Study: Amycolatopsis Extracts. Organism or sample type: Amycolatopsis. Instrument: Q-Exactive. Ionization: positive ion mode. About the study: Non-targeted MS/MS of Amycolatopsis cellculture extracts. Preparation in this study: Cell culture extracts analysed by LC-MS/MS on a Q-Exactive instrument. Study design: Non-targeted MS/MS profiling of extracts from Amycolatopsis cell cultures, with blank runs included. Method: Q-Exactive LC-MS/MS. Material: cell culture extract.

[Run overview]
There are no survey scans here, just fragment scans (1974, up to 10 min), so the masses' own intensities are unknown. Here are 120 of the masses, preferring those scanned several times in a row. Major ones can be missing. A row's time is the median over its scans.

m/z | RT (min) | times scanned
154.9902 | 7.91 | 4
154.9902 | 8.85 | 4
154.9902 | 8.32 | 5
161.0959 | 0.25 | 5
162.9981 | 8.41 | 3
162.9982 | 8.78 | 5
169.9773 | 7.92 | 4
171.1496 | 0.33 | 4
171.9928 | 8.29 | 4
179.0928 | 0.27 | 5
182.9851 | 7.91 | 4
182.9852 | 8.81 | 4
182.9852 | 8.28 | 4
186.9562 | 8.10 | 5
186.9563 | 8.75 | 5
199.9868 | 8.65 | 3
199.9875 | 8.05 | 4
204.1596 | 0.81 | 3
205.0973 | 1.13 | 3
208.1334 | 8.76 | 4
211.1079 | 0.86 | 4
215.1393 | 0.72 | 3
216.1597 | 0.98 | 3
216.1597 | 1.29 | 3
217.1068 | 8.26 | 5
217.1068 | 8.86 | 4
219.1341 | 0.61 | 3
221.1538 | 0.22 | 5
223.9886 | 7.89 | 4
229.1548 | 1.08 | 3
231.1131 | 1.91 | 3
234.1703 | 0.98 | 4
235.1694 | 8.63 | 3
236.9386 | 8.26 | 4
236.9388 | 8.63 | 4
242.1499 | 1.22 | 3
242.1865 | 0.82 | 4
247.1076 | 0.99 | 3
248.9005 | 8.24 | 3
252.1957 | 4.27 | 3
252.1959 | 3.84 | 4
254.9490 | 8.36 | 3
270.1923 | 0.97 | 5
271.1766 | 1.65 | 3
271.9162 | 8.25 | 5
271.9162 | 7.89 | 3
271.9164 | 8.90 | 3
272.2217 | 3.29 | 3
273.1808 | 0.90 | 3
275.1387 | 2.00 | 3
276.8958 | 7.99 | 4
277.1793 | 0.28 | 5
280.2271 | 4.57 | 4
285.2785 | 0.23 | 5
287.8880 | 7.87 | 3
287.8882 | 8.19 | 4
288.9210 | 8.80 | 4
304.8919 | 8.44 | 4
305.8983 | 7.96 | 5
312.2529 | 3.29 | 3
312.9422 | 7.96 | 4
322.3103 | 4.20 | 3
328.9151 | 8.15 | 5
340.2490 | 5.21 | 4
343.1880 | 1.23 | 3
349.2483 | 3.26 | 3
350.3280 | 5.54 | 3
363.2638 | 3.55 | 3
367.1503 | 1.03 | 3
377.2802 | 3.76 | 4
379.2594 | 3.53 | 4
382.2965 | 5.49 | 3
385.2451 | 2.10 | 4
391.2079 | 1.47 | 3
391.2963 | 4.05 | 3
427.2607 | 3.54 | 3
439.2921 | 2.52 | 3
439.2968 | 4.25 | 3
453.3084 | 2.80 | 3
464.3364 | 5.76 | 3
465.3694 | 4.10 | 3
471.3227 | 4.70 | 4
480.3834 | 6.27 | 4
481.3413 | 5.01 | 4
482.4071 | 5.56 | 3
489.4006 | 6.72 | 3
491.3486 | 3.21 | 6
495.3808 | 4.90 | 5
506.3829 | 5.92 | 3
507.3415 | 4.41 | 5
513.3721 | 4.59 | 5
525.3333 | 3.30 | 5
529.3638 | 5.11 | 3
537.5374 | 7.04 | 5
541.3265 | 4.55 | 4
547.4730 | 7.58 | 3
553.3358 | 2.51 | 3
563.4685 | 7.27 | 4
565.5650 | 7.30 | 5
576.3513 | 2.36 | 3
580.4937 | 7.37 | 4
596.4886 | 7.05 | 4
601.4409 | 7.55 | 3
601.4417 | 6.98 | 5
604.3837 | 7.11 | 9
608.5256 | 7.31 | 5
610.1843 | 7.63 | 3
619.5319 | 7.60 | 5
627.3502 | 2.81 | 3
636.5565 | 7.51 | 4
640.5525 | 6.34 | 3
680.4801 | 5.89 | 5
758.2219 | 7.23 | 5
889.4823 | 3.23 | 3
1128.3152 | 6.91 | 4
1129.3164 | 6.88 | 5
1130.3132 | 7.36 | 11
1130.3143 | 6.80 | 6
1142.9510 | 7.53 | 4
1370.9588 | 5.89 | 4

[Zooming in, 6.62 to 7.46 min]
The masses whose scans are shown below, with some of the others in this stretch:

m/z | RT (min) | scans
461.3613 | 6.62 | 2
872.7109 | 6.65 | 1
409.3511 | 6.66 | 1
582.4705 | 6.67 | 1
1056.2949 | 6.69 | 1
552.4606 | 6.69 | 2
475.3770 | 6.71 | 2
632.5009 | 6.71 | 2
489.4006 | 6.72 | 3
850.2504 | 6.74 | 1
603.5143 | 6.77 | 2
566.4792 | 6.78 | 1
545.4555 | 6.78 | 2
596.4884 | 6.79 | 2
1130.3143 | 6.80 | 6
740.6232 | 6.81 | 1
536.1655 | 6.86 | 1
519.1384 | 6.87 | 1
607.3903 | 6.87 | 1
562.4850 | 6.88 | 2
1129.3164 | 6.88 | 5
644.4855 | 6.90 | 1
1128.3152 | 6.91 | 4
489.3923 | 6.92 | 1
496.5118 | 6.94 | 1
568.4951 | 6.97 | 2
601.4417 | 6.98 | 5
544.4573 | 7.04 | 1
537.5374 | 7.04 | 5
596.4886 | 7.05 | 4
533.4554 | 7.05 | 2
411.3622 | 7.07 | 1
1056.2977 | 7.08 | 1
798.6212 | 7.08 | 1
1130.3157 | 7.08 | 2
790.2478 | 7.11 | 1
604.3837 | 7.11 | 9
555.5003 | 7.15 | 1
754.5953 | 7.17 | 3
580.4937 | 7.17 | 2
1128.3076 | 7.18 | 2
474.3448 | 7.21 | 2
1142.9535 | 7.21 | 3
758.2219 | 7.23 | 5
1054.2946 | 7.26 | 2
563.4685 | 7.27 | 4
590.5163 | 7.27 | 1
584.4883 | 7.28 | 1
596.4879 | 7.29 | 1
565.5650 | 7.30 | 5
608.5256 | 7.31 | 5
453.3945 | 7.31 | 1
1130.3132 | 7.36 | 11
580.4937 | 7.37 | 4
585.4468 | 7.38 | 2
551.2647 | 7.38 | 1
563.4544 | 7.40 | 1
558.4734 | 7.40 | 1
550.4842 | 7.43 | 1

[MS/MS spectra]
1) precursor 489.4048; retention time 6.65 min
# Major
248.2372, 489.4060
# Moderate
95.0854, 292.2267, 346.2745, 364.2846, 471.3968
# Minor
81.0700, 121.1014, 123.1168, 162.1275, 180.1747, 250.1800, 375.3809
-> Level 4: C30H52N2O3 | [M+H]+.
Assigned peaks: 489.4060 = precursor | 471.3968 = C30H51N2O2+ | 364.2846 = C22H38NO3+ | 346.2745 = C22H36NO2+ | 292.2267 = C18H30NO2+ | 250.1800 = C15H24NO2+ | 248.2372 = C17H30N+ | 180.1747 = C12H22N+ | 162.1275 = C11H16N+ | 123.1168 = C9H15+ | 121.1014 = C9H13+ | 95.0854 = C7H11+ | 81.0700 = C6H9+

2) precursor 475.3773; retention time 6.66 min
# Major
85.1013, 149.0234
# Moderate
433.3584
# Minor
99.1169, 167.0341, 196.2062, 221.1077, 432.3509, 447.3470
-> Ion formula C30H51O4+; adduct and structure open. Estimated probability 0.99.
Assigned peaks: 447.3470 = C28H47O4+ | 167.0341 = C8H7O4+ | 149.0234 = C8H5O3+ | 99.1169 = C7H15+ | 85.1013 = C6H13+

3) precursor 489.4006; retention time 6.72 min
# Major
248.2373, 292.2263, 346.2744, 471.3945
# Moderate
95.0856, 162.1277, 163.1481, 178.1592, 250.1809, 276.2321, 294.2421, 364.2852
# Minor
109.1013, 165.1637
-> Fragments with one fitting formula: 165.1637 C12H21+, 163.1481 C12H19+, 162.1277 C11H16N+, 109.1013 C8H13+, 95.0856 C7H11+.

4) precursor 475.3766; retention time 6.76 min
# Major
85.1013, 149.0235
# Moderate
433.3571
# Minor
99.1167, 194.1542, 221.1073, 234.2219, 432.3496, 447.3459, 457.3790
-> Ion formula C30H51O4+; adduct and structure open. Estimated probability 0.99.
Assigned peaks: 447.3459 = C28H47O4+ | 149.0235 = C8H5O3+ | 99.1167 = C7H15+ | 85.1013 = C6H13+

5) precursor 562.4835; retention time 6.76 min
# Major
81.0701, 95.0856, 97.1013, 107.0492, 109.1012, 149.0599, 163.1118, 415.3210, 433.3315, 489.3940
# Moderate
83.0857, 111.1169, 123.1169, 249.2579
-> C35H64NO4+; most likely C35H60O4 as [M+NH4]+. No structure assigned. Estimated probability 0.99.
Assigned peaks: 489.3940 = C31H53O4+ | 433.3315 = C27H45O4+ | 249.2579 = C18H33+ | 163.1118 = C11H15O+ | 149.0599 = C9H9O2+ | 123.1169 = C9H15+ | 111.1169 = C8H15+ | 109.1012 = C8H13+ | 107.0492 = C7H7O+ | 97.1013 = C7H13+ | 95.0856 = C7H11+ | 83.0857 = C6H11+ | 81.0701 = C6H9+

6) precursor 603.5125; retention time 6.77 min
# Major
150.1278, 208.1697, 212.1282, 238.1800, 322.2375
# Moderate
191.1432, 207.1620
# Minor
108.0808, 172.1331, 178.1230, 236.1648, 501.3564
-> Ion formula probably C37H67N2O4+. Another ion of the same compound would help confirm this. Estimated probability 0.51.
Assigned peaks: 322.2375 = C19H32NO3+ | 238.1800 = C14H24NO2+ | 236.1648 = C14H22NO2+ | 212.1282 = C11H18NO3+ | 208.1697 = C13H22NO+ | 207.1620 = C13H21NO+• | 191.1432 = C13H19O+ | 178.1230 = C11H16NO+ | 172.1331 = C9H18NO2+ | 150.1278 = C10H16N+ | 108.0808 = C7H10N+

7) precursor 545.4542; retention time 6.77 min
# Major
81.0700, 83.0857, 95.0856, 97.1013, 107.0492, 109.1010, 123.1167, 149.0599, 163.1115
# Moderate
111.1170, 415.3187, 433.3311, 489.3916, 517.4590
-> Ion formula C35H61O4+; adduct and structure open. Estimated probability 0.98.
Assigned peaks: 517.4590 = C34H61O3+ | 489.3916 = C31H53O4+ | 433.3311 = C27H45O4+ | 415.3187 = C27H43O3+ | 163.1115 = C11H15O+ | 149.0599 = C9H9O2+ | 123.1167 = C9H15+ | 111.1170 = C8H15+ | 109.1010 = C8H13+ | 107.0492 = C7H7O+ | 97.1013 = C7H13+ | 95.0856 = C7H11+ | 83.0857 = C6H11+ | 81.0700 = C6H9+

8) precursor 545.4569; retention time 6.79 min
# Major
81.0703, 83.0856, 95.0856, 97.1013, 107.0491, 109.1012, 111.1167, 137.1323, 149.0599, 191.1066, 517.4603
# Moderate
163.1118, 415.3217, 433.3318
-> Ion formula C35H61O4+; adduct and structure open. Estimated probability 0.98.
Assigned peaks: 517.4603 = C34H61O3+ | 433.3318 = C27H45O4+ | 415.3217 = C27H43O3+ | 191.1066 = C12H15O2+ | 163.1118 = C11H15O+ | 149.0599 = C9H9O2+ | 137.1323 = C10H17+ | 111.1167 = C8H15+ | 109.1012 = C8H13+ | 107.0491 = C7H7O+ | 97.1013 = C7H13+ | 95.0856 = C7H11+ | 83.0856 = C6H11+ | 81.0703 = C6H9+

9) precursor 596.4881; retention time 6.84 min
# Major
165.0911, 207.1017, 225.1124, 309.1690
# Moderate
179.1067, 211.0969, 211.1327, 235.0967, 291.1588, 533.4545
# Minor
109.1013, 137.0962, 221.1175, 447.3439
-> C35H66NO6+; most likely C35H62O6 as [M+NH4]+. No structure assigned. Estimated probability 0.98.
Assigned peaks: 533.4545 = C34H61O4+ | 309.1690 = C17H25O5+ | 291.1588 = C17H23O4+ | 235.0967 = C13H15O4+ | 225.1124 = C12H17O4+ | 221.1175 = C13H17O3+ | 211.1327 = C12H19O3+ | 211.0969 = C11H15O4+ | 207.1017 = C12H15O3+ | 179.1067 = C11H15O2+ | 165.0911 = C10H13O2+ | 137.0962 = C9H13O+ | 109.1013 = C8H13+

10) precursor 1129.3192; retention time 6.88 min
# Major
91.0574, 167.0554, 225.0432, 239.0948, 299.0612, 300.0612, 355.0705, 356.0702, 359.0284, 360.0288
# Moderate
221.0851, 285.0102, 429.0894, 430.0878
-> Reads as siloxane background ion. Estimated probability 0.95.

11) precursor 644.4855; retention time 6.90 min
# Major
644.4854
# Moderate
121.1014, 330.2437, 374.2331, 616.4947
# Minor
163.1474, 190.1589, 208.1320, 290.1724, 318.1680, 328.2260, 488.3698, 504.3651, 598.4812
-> Precursor loses CH2O2 to 598.4812. Fragments with one fitting formula: 163.1474 C12H19+, 121.1014 C9H13+.

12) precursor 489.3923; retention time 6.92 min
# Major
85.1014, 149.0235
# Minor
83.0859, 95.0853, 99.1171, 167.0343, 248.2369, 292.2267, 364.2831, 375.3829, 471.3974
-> Ion formula probably C31H53O4+. Estimated probability 0.85.
Assigned peaks: 149.0235 = C8H5O3+ | 99.1171 = C7H15+ | 85.1014 = C6H13+

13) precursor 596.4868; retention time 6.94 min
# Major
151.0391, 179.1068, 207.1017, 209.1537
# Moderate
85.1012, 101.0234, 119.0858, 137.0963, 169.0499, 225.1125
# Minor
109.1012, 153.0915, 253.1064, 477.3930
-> Ion formula probably C35H66NO6+. Estimated probability 0.81.
Assigned peaks: 477.3930 = C30H53O4+ | 253.1064 = C13H17O5+ | 225.1125 = C12H17O4+ | 209.1537 = C13H21O2+ | 207.1017 = C12H15O3+ | 179.1068 = C11H15O2+ | 169.0499 = C8H9O4+ | 153.0915 = C9H13O2+ | 151.0391 = C8H7O3+ | 137.0963 = C9H13O+ | 119.0858 = C9H11+ | 109.1012 = C8H13+ | 101.0234 = C4H5O3+ | 85.1012 = C6H13+

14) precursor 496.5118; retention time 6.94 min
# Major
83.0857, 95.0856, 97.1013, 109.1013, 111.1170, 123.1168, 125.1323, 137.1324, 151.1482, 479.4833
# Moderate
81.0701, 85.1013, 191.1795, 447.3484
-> C32H66NO2+; most likely C32H62O2 as [M+NH4]+. No structure assigned. Estimated probability 0.94.
Assigned peaks: 479.4833 = C32H63O2+ | 191.1795 = C14H23+ | 151.1482 = C11H19+ | 137.1324 = C10H17+ | 125.1323 = C9H17+ | 123.1168 = C9H15+ | 111.1170 = C8H15+ | 109.1013 = C8H13+ | 97.1013 = C7H13+ | 95.0856 = C7H11+ | 85.1013 = C6H13+ | 83.0857 = C6H11+ | 81.0701 = C6H9+

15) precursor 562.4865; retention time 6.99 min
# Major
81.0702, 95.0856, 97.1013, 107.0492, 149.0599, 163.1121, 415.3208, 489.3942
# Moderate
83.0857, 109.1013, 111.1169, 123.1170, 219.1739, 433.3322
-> C35H64NO4+; most likely C35H60O4 as [M+NH4]+. No structure assigned. Estimated probability 0.99.
Assigned peaks: 489.3942 = C31H53O4+ | 433.3322 = C27H45O4+ | 219.1739 = C15H23O+ | 163.1121 = C11H15O+ | 149.0599 = C9H9O2+ | 123.1170 = C9H15+ | 111.1169 = C8H15+ | 109.1013 = C8H13+ | 107.0492 = C7H7O+ | 97.1013 = C7H13+ | 95.0856 = C7H11+ | 83.0857 = C6H11+ | 81.0702 = C6H9+

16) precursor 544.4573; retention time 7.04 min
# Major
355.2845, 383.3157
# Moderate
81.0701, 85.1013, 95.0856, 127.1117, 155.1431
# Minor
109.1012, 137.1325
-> C31H62NO6+; most likely C31H58O6 as [M+NH4]+. No structure assigned. Estimated probability 0.97. Class: Glycerolipids.
Assigned peaks: 383.3157 = C23H43O4+ | 355.2845 = C21H39O4+ | 155.1431 = C10H19O+ | 137.1325 = C10H17+ | 127.1117 = C8H15O+ | 109.1012 = C8H13+ | 95.0856 = C7H11+ | 85.1013 = C6H13+ | 81.0701 = C6H9+

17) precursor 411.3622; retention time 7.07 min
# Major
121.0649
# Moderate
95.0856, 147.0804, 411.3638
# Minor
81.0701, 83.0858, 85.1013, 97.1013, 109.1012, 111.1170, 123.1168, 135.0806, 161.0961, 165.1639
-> Ion formula C29H47O+; adduct and structure open. Estimated probability 1.00.
Structure candidates for C29H46O [M+H]+, most likely first: stigmast-1,4-dien-3-one, CCC(CCC(C)C1CCC2C3CCC4=CC(=O)C=CC4(C)C3CCC12C)C(C)C, p=0.40 | 5DFB5B8A-B23B-476A-A16D-E3081D5A7195, CCC(CCC(C)C1CCC2C3CCC4=CC=CC(=O)C4(C)C3CCC12C)C(C)C, p=0.04 | not listed, p=0.56
Assigned peaks: 411.3638 = precursor | 161.0961 = C11H13O+ | 147.0804 = C10H11O+ | 135.0806 = C9H11O+ | 123.1168 = C9H15+ | 121.0649 = C8H9O+ | 111.1170 = C8H15+ | 109.1012 = C8H13+ | 97.1013 = C7H13+ | 95.0856 = C7H11+ | 85.1013 = C6H13+ | 83.0858 = C6H11+ | 81.0701 = C6H9+

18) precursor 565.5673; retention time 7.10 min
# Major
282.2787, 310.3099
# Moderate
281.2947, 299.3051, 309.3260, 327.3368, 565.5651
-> Ion formula C36H73N2O2+; adduct and structure open. Estimated probability 1.00. Class: Fatty Acyls.
Assigned peaks: 565.5651 = precursor | 327.3368 = C20H43N2O+ | 310.3099 = C20H40NO+ | 309.3260 = C20H41N2+ | 299.3051 = C18H39N2O+ | 282.2787 = C18H36NO+ | 281.2947 = C18H37N2+

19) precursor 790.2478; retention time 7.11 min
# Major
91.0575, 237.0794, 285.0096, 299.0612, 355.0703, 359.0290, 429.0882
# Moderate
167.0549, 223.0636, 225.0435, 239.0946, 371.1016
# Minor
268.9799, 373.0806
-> Reads as siloxane background ion. Estimated probability 0.95.

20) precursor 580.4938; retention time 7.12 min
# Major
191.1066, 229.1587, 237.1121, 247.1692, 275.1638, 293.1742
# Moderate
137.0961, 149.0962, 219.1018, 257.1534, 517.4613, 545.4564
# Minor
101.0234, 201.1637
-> C35H66NO5+; most likely C35H62O5 as [M+NH4]+. No structure assigned. Estimated probability 0.95.
Assigned peaks: 545.4564 = C35H61O4+ | 517.4613 = C34H61O3+ | 293.1742 = C17H25O4+ | 275.1638 = C17H23O3+ | 257.1534 = C17H21O2+ | 247.1692 = C16H23O2+ | 237.1121 = C13H17O4+ | 229.1587 = C16H21O+ | 219.1018 = C13H15O3+ | 201.1637 = C15H21+ | 191.1066 = C12H15O2+ | 149.0962 = C10H13O+ | 137.0961 = C9H13O+ | 101.0234 = C4H5O3+

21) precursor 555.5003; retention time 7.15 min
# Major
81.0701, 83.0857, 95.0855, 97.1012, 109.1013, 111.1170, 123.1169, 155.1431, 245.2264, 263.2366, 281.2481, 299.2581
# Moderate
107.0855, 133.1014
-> C34H67O5+; most likely C34H66O5 as [M+H]+. No structure assigned. Estimated probability 0.81.
Assigned peaks: 299.2581 = C18H35O3+ | 281.2481 = C18H33O2+ | 263.2366 = C18H31O+ | 245.2264 = C18H29+ | 155.1431 = C10H19O+ | 133.1014 = C10H13+ | 123.1169 = C9H15+ | 111.1170 = C8H15+ | 109.1013 = C8H13+ | 107.0855 = C8H11+ | 97.1012 = C7H13+ | 95.0855 = C7H11+ | 83.0857 = C6H11+ | 81.0701 = C6H9+

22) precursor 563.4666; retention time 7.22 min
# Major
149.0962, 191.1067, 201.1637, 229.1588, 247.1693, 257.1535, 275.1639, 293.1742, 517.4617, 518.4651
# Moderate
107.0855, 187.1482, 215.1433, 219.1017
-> Ion formula C35H63O5+; adduct and structure open. Estimated probability 0.93.
Assigned peaks: 517.4617 = C34H61O3+ | 293.1742 = C17H25O4+ | 275.1639 = C17H23O3+ | 257.1535 = C17H21O2+ | 247.1693 = C16H23O2+ | 229.1588 = C16H21O+ | 219.1017 = C13H15O3+ | 215.1433 = C15H19O+ | 201.1637 = C15H21+ | 191.1067 = C12H15O2+ | 187.1482 = C14H19+ | 149.0962 = C10H13O+ | 107.0855 = C8H11+

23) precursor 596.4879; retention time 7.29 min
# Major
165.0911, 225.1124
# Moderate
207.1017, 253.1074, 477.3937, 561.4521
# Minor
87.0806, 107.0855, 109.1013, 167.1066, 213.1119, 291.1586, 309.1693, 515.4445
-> C35H66NO6+; most likely C35H62O6 as [M+NH4]+. No structure assigned. Estimated probability 0.93.
Assigned peaks: 561.4521 = C35H61O5+ | 515.4445 = C34H59O3+ | 477.3937 = C30H53O4+ | 309.1693 = C17H25O5+ | 291.1586 = C17H23O4+ | 253.1074 = C13H17O5+ | 225.1124 = C12H17O4+ | 213.1119 = C11H17O4+ | 207.1017 = C12H15O3+ | 167.1066 = C10H15O2+ | 165.0911 = C10H13O2+ | 109.1013 = C8H13+ | 107.0855 = C8H11+ | 87.0806 = C5H11O+

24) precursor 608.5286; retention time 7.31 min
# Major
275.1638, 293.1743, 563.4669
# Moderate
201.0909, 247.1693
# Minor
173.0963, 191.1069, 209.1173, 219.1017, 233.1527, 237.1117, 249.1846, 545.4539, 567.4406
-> C37H70NO5+; most likely C37H66O5 as [M+NH4]+. No structure assigned. Estimated probability 0.96.
Assigned peaks: 563.4669 = C35H63O5+ | 293.1743 = C17H25O4+ | 275.1638 = C17H23O3+ | 249.1846 = C16H25O2+ | 247.1693 = C16H23O2+ | 237.1117 = C13H17O4+ | 233.1527 = C15H21O2+ | 219.1017 = C13H15O3+ | 209.1173 = C12H17O3+ | 201.0909 = C13H13O2+ | 191.1069 = C12H15O2+ | 173.0963 = C12H13O+

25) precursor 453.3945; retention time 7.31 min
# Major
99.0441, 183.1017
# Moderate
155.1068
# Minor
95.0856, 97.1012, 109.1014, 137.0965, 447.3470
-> Ion formula probably C28H53O4+. Estimated probability 0.70.
Assigned peaks: 183.1017 = C10H15O3+ | 155.1068 = C9H15O2+ | 137.0965 = C9H13O+ | 109.1014 = C8H13+ | 99.0441 = C5H7O2+ | 97.1012 = C7H13+

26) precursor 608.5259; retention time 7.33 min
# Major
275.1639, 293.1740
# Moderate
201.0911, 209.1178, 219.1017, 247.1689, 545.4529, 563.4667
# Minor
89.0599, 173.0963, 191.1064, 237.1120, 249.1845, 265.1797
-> C37H70NO5+; most likely C37H66O5 as [M+NH4]+. No structure assigned. Estimated probability 0.95.
Assigned peaks: 563.4667 = C35H63O5+ | 293.1740 = C17H25O4+ | 275.1639 = C17H23O3+ | 265.1797 = C16H25O3+ | 249.1845 = C16H25O2+ | 247.1689 = C16H23O2+ | 237.1120 = C13H17O4+ | 219.1017 = C13H15O3+ | 209.1178 = C12H17O3+ | 201.0911 = C13H13O2+ | 191.1064 = C12H15O2+ | 173.0963 = C12H13O+

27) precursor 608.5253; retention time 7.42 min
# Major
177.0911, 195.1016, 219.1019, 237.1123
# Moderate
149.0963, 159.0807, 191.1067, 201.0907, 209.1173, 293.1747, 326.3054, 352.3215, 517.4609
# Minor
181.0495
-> C37H70NO5+; most likely C37H66O5 as [M+NH4]+. No structure assigned. Estimated probability 0.92.
Assigned peaks: 517.4609 = C34H61O3+ | 352.3215 = C22H42NO2+ | 326.3054 = C20H40NO2+ | 293.1747 = C17H25O4+ | 237.1123 = C13H17O4+ | 219.1019 = C13H15O3+ | 209.1173 = C12H17O3+ | 201.0907 = C13H13O2+ | 195.1016 = C11H15O3+ | 191.1067 = C12H15O2+ | 181.0495 = C9H9O4+ | 177.0911 = C11H13O2+ | 159.0807 = C11H11O+ | 149.0963 = C10H13O+

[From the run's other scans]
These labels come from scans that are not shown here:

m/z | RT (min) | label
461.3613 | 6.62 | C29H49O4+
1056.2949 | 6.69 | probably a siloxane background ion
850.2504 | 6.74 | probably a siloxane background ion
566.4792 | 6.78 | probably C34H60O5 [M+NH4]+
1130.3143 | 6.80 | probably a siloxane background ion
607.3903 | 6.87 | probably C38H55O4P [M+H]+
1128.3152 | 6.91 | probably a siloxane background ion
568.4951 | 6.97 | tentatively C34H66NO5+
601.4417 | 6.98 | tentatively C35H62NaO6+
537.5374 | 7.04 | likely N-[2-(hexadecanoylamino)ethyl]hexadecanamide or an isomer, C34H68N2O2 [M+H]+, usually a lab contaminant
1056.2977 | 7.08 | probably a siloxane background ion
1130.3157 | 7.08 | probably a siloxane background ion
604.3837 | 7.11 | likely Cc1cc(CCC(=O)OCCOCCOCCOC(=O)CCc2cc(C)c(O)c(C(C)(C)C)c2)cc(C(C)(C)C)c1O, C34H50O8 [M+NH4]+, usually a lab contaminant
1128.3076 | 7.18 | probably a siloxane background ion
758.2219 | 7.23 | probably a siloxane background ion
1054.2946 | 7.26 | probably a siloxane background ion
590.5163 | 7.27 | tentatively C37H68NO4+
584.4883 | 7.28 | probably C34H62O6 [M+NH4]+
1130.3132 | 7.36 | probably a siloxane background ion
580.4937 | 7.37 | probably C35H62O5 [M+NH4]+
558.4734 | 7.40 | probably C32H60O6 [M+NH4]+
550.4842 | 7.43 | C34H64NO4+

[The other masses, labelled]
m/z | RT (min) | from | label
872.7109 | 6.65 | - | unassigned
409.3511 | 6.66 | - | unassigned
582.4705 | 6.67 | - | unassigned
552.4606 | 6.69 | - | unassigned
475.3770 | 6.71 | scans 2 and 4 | C30H51O4+
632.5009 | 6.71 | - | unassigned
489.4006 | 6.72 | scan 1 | probably C30H52N2O3 [M+H]+
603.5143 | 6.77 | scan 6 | tentatively C37H67N2O4+
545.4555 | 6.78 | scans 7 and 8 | C35H61O4+
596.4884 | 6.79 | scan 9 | probably C35H62O6 [M+NH4]+
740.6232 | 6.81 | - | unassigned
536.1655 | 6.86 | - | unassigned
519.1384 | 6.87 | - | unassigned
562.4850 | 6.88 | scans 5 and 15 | probably C35H60O4 [M+NH4]+
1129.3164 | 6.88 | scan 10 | probably a siloxane background ion
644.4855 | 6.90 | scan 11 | unassigned
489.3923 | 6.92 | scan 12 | tentatively C31H53O4+
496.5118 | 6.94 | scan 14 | probably C32H62O2 [M+NH4]+
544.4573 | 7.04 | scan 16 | probably C31H58O6 [M+NH4]+
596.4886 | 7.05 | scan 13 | tentatively C35H66NO6+
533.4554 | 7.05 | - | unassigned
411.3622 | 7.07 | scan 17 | C29H47O+
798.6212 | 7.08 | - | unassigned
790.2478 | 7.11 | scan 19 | probably a siloxane background ion
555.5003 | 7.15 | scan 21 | probably C34H66O5 [M+H]+
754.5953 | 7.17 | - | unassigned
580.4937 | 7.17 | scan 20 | probably C35H62O5 [M+NH4]+
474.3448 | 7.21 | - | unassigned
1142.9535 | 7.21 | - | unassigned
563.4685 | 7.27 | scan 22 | C35H63O5+
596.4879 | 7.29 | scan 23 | probably C35H62O6 [M+NH4]+
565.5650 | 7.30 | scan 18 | C36H73N2O2+
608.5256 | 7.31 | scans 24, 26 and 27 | probably C37H66O5 [M+NH4]+
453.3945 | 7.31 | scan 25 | tentatively C28H53O4+
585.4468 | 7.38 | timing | probably [M+Na]+ of the molecule that gives 580.4937 (C35H62O5)
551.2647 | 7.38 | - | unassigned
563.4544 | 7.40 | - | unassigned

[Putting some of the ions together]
- At 7.37 min, 2 masses probably come from one molecule, C35H62O5: 580.4937 [M+NH4]+ and 585.4468 [M+Na]+.